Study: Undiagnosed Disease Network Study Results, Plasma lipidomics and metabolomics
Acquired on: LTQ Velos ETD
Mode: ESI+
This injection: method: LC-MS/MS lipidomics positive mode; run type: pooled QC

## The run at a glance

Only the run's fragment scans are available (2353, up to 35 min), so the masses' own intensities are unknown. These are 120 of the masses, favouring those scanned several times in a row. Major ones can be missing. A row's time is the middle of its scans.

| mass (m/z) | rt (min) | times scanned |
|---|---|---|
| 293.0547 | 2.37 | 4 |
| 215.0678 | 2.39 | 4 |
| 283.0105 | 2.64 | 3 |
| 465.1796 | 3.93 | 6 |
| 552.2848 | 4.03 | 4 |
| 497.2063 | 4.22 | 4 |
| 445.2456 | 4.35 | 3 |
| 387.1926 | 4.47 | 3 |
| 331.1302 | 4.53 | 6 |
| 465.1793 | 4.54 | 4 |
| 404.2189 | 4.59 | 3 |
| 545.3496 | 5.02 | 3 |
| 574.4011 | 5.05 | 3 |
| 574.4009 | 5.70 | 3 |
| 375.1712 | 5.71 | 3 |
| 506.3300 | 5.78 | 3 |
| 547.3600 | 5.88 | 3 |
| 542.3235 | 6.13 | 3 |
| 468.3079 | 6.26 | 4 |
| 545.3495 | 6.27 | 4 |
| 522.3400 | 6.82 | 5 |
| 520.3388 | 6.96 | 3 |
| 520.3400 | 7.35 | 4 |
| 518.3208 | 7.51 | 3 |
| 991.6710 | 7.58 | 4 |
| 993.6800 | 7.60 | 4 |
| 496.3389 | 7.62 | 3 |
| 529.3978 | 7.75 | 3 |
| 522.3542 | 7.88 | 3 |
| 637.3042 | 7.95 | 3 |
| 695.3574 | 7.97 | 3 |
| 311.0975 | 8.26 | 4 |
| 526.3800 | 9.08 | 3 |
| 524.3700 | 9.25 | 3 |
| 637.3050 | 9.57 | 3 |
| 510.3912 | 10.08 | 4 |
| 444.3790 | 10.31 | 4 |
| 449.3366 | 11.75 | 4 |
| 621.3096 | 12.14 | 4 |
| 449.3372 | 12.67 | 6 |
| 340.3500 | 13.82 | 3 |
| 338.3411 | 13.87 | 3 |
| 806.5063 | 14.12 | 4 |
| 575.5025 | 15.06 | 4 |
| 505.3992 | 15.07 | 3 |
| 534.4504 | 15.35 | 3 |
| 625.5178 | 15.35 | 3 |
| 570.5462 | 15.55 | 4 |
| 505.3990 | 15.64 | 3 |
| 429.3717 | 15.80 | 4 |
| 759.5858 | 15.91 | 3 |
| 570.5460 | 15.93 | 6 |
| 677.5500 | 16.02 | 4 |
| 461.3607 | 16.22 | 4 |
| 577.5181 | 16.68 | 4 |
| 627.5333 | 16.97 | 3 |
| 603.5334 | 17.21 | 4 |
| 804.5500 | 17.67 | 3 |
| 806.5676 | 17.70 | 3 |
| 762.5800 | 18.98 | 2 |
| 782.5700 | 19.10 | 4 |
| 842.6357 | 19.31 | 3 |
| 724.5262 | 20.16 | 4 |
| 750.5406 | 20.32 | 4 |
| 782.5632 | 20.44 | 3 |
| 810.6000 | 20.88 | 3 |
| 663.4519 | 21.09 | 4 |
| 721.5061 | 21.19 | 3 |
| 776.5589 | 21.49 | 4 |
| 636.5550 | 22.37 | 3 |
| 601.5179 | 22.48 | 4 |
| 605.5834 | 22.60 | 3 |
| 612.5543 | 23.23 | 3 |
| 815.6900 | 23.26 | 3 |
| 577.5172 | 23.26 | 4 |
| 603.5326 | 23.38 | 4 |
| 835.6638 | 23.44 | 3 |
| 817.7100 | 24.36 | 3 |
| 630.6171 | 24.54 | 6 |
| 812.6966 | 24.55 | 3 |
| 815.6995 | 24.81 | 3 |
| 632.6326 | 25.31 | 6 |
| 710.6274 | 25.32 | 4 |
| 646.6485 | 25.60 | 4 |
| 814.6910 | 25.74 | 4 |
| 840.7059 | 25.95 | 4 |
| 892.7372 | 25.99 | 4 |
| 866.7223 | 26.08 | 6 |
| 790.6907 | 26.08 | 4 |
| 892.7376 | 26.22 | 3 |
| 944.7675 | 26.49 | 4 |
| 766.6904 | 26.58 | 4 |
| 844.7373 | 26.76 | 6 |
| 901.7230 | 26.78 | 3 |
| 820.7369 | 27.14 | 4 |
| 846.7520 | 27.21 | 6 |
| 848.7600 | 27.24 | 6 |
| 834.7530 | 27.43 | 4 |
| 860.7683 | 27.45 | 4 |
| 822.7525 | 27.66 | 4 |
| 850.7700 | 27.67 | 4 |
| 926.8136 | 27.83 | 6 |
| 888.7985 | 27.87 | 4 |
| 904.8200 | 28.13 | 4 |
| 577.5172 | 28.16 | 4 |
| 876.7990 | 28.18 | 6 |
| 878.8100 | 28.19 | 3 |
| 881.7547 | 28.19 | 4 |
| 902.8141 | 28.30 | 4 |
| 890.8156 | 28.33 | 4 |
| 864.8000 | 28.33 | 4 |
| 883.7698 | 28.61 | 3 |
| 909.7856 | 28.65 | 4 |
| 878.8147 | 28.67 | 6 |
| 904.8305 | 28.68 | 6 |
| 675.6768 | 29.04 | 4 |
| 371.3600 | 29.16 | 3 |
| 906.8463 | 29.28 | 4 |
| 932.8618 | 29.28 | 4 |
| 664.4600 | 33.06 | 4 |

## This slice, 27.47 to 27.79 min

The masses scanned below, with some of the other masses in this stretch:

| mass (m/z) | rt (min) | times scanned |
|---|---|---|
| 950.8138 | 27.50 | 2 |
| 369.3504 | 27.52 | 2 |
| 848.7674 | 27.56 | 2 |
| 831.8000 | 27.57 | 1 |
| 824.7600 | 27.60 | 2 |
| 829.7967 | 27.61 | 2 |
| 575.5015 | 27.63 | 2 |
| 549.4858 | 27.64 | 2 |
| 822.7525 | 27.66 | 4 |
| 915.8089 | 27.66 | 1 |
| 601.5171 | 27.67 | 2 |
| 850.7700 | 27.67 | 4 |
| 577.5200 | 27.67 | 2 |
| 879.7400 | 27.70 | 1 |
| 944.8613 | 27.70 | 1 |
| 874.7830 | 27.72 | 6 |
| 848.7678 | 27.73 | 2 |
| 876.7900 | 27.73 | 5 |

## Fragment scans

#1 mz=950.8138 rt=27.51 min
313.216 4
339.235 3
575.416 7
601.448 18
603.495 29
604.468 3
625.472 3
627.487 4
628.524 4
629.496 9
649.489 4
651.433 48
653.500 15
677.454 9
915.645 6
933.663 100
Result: Ion formula probably C61H108NO6+. Some main peaks are unassigned, so the spectrum may be mixed.

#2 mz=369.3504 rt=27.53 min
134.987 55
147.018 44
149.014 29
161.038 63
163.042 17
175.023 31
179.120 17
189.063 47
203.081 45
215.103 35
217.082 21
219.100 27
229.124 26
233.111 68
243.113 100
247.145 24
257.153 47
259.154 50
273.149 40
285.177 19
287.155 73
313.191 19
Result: Ion formula C27H45+; adduct and structure open. A better scan would help confirm this. Some main peaks are unassigned, so the spectrum may be mixed.

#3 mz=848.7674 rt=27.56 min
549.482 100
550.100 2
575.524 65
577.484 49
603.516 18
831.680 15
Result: Ion formula probably C53H102NO6+.

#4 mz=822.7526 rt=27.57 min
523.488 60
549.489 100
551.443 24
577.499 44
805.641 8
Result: Ion C51H100NO6+, likely [M+NH4]+ of C51H96O6; structure open.

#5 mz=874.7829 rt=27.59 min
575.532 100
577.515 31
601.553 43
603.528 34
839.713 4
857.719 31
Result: Ion formula probably C55H104NO6+.

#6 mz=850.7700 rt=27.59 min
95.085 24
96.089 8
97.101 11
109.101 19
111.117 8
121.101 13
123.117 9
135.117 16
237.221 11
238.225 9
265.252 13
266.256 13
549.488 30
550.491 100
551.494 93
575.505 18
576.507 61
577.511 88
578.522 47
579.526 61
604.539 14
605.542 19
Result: Fragments with one fitting formula: 135.117 C10H15+, 123.117 C9H15+, 121.101 C9H13+, 111.117 C8H15+, 109.101 C8H13+, 97.101 C7H13+, 95.085 C7H11+.

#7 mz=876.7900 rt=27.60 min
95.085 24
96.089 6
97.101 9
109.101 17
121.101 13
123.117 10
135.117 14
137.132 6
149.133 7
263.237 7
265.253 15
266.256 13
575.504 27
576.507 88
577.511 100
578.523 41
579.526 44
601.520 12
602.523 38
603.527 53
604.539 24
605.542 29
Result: Ion formula probably C55H104NO6+. What was isolated is the M+2 isotope of that ion.

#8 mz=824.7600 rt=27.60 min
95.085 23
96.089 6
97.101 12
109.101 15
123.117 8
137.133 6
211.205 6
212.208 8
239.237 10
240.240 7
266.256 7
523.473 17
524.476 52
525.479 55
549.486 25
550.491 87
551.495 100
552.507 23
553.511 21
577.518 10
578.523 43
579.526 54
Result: Ion formula probably C51H100NO6+. What was isolated is the M+2 isotope of that ion.

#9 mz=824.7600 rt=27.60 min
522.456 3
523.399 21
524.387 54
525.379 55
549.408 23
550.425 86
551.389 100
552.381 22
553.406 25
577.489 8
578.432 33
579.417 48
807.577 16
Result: Ion formula probably C51H100NO6+. What was isolated is the M+2 isotope of that ion.

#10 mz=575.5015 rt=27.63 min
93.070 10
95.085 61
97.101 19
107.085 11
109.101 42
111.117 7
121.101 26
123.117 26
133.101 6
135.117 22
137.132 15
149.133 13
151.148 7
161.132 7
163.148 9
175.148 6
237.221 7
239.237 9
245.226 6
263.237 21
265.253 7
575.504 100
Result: Ion formula C37H67O4+; adduct and structure open. Class: Glycerolipids.
Peak formulas, by exact mass:
575.504 C37H67O4+ (precursor)
265.253 C18H33O+
263.237 C18H31O+
245.226 C18H29+
239.237 C16H31O+
237.221 C16H29O+
175.148 C13H19+
163.148 C12H19+
161.132 C12H17+
151.148 C11H19+
149.133 C11H17+
137.132 C10H17+
135.117 C10H15+
133.101 C10H13+
123.117 C9H15+
121.101 C9H13+
111.117 C8H15+
109.101 C8H13+
107.085 C8H11+
97.101 C7H13+
95.085 C7H11+
93.070 C7H9+

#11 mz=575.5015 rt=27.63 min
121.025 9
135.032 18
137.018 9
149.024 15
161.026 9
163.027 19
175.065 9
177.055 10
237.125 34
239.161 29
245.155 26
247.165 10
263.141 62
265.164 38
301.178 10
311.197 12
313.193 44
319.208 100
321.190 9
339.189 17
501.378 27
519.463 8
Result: Ion formula C37H67O4+; adduct and structure open. A better scan would help confirm this. Some main peaks are unassigned, so the spectrum may be mixed.

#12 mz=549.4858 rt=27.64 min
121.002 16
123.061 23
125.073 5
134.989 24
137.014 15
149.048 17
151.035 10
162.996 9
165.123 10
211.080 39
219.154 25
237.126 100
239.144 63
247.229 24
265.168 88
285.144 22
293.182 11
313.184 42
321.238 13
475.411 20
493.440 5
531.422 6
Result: Ion formula C35H65O4+; adduct and structure open. A better scan would help confirm this.

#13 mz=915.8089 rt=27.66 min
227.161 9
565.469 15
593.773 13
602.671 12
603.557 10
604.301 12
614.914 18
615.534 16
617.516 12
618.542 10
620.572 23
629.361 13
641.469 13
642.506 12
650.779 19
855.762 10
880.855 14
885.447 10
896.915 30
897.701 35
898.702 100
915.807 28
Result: Ion formula probably C57H107N2O6+. Another ion of the same compound would help confirm this. Some main peaks are unassigned, so the spectrum may be mixed.

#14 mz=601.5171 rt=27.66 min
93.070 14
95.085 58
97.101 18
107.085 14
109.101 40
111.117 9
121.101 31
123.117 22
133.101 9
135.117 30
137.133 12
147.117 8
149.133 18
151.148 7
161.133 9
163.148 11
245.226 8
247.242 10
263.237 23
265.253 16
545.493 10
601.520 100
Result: Ion formula probably C39H69O4+.
Peak formulas, by exact mass:
601.520 C39H69O4+ (precursor)
545.493 C36H65O3+
265.253 C18H33O+
263.237 C18H31O+
247.242 C18H31+
245.226 C18H29+
163.148 C12H19+
161.133 C12H17+
151.148 C11H19+
149.133 C11H17+
147.117 C11H15+
137.133 C10H17+
135.117 C10H15+
133.101 C10H13+
123.117 C9H15+
121.101 C9H13+
111.117 C8H15+
109.101 C8H13+
107.085 C8H11+
97.101 C7H13+
95.085 C7H11+
93.070 C7H9+

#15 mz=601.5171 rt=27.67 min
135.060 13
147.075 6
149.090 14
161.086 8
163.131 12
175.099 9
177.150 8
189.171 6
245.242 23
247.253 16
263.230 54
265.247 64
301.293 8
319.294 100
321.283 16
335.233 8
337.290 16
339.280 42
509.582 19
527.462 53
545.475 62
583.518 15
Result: Ion formula probably C39H69O4+. A better scan would help confirm this. Some main peaks are unassigned, so the spectrum may be mixed.

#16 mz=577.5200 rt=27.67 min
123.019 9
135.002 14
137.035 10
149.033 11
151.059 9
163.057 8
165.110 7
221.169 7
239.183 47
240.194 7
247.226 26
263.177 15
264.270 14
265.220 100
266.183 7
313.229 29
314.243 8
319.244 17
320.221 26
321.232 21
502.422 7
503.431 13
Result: Ion formula probably C37H69O4+. A better scan would help confirm this. Some main peaks are unassigned, so the spectrum may be mixed.

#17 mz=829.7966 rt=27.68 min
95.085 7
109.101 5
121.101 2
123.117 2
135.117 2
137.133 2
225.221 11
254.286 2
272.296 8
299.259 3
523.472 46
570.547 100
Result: Fragments with one fitting formula: 109.101 C8H13+, 95.085 C7H11+.

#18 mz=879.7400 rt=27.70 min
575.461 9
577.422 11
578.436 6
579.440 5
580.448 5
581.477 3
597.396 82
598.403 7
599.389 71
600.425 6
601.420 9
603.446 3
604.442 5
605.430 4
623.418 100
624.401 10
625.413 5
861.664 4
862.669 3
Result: Ion formula C55H100NaO6+; adduct and structure open. A better scan would help confirm this. Some main peaks are unassigned, so the spectrum may be mixed.

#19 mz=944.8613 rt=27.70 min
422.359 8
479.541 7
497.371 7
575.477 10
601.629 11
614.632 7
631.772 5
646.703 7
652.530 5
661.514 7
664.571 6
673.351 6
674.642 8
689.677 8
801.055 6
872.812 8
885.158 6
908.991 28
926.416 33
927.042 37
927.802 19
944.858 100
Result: Ion formula probably C60H114NO6+.

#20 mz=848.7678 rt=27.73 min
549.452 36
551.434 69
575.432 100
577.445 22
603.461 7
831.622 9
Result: Ion formula C53H102NO6+; adduct and structure open. A better scan would help confirm this. Some main peaks are unassigned, so the spectrum may be mixed.

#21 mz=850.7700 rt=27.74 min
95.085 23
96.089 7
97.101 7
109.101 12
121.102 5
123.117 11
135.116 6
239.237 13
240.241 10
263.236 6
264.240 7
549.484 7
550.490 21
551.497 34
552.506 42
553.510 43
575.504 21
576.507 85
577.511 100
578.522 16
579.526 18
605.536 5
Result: Fragments with one fitting formula: 135.116 C10H15+, 123.117 C9H15+, 121.102 C9H13+, 109.101 C8H13+, 97.101 C7H13+, 95.085 C7H11+.

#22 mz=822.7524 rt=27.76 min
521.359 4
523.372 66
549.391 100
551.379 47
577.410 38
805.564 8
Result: Ion formula C51H100NO6+; adduct and structure open. A better scan would help confirm this. Some main peaks are unassigned, so the spectrum may be mixed.

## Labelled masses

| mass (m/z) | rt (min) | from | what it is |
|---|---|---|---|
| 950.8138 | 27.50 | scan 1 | tentatively C61H108NO6+ (the spectrum may be mixed) |
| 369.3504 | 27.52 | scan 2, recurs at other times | probably C27H45+ (the spectrum may be mixed) (perhaps background, or a peak's tail) |
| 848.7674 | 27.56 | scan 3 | tentatively C53H102NO6+ |
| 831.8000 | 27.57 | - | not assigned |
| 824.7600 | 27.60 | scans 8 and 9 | perhaps an isotope peak of C51H100NO6+ |
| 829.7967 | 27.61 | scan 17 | not assigned |
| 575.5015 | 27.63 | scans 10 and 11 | C37H67O4+ |
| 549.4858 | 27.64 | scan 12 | probably C35H65O4+ |
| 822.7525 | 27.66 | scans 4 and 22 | probably C51H96O6 [M+NH4]+ |
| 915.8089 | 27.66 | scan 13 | tentatively C57H107N2O6+ (the spectrum may be mixed) |
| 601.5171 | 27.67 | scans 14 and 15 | tentatively C39H69O4+ |
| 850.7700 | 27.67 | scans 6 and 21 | not assigned |
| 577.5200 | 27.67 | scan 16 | tentatively C37H69O4+ (the spectrum may be mixed) |
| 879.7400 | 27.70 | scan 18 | probably C55H100NaO6+ (the spectrum may be mixed) |
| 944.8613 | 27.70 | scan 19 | tentatively C60H114NO6+ |
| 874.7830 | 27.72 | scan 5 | tentatively C55H104NO6+ |
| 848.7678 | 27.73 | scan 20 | probably C53H102NO6+ (the spectrum may be mixed) |
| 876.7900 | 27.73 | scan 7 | perhaps an isotope peak of C55H104NO6+ |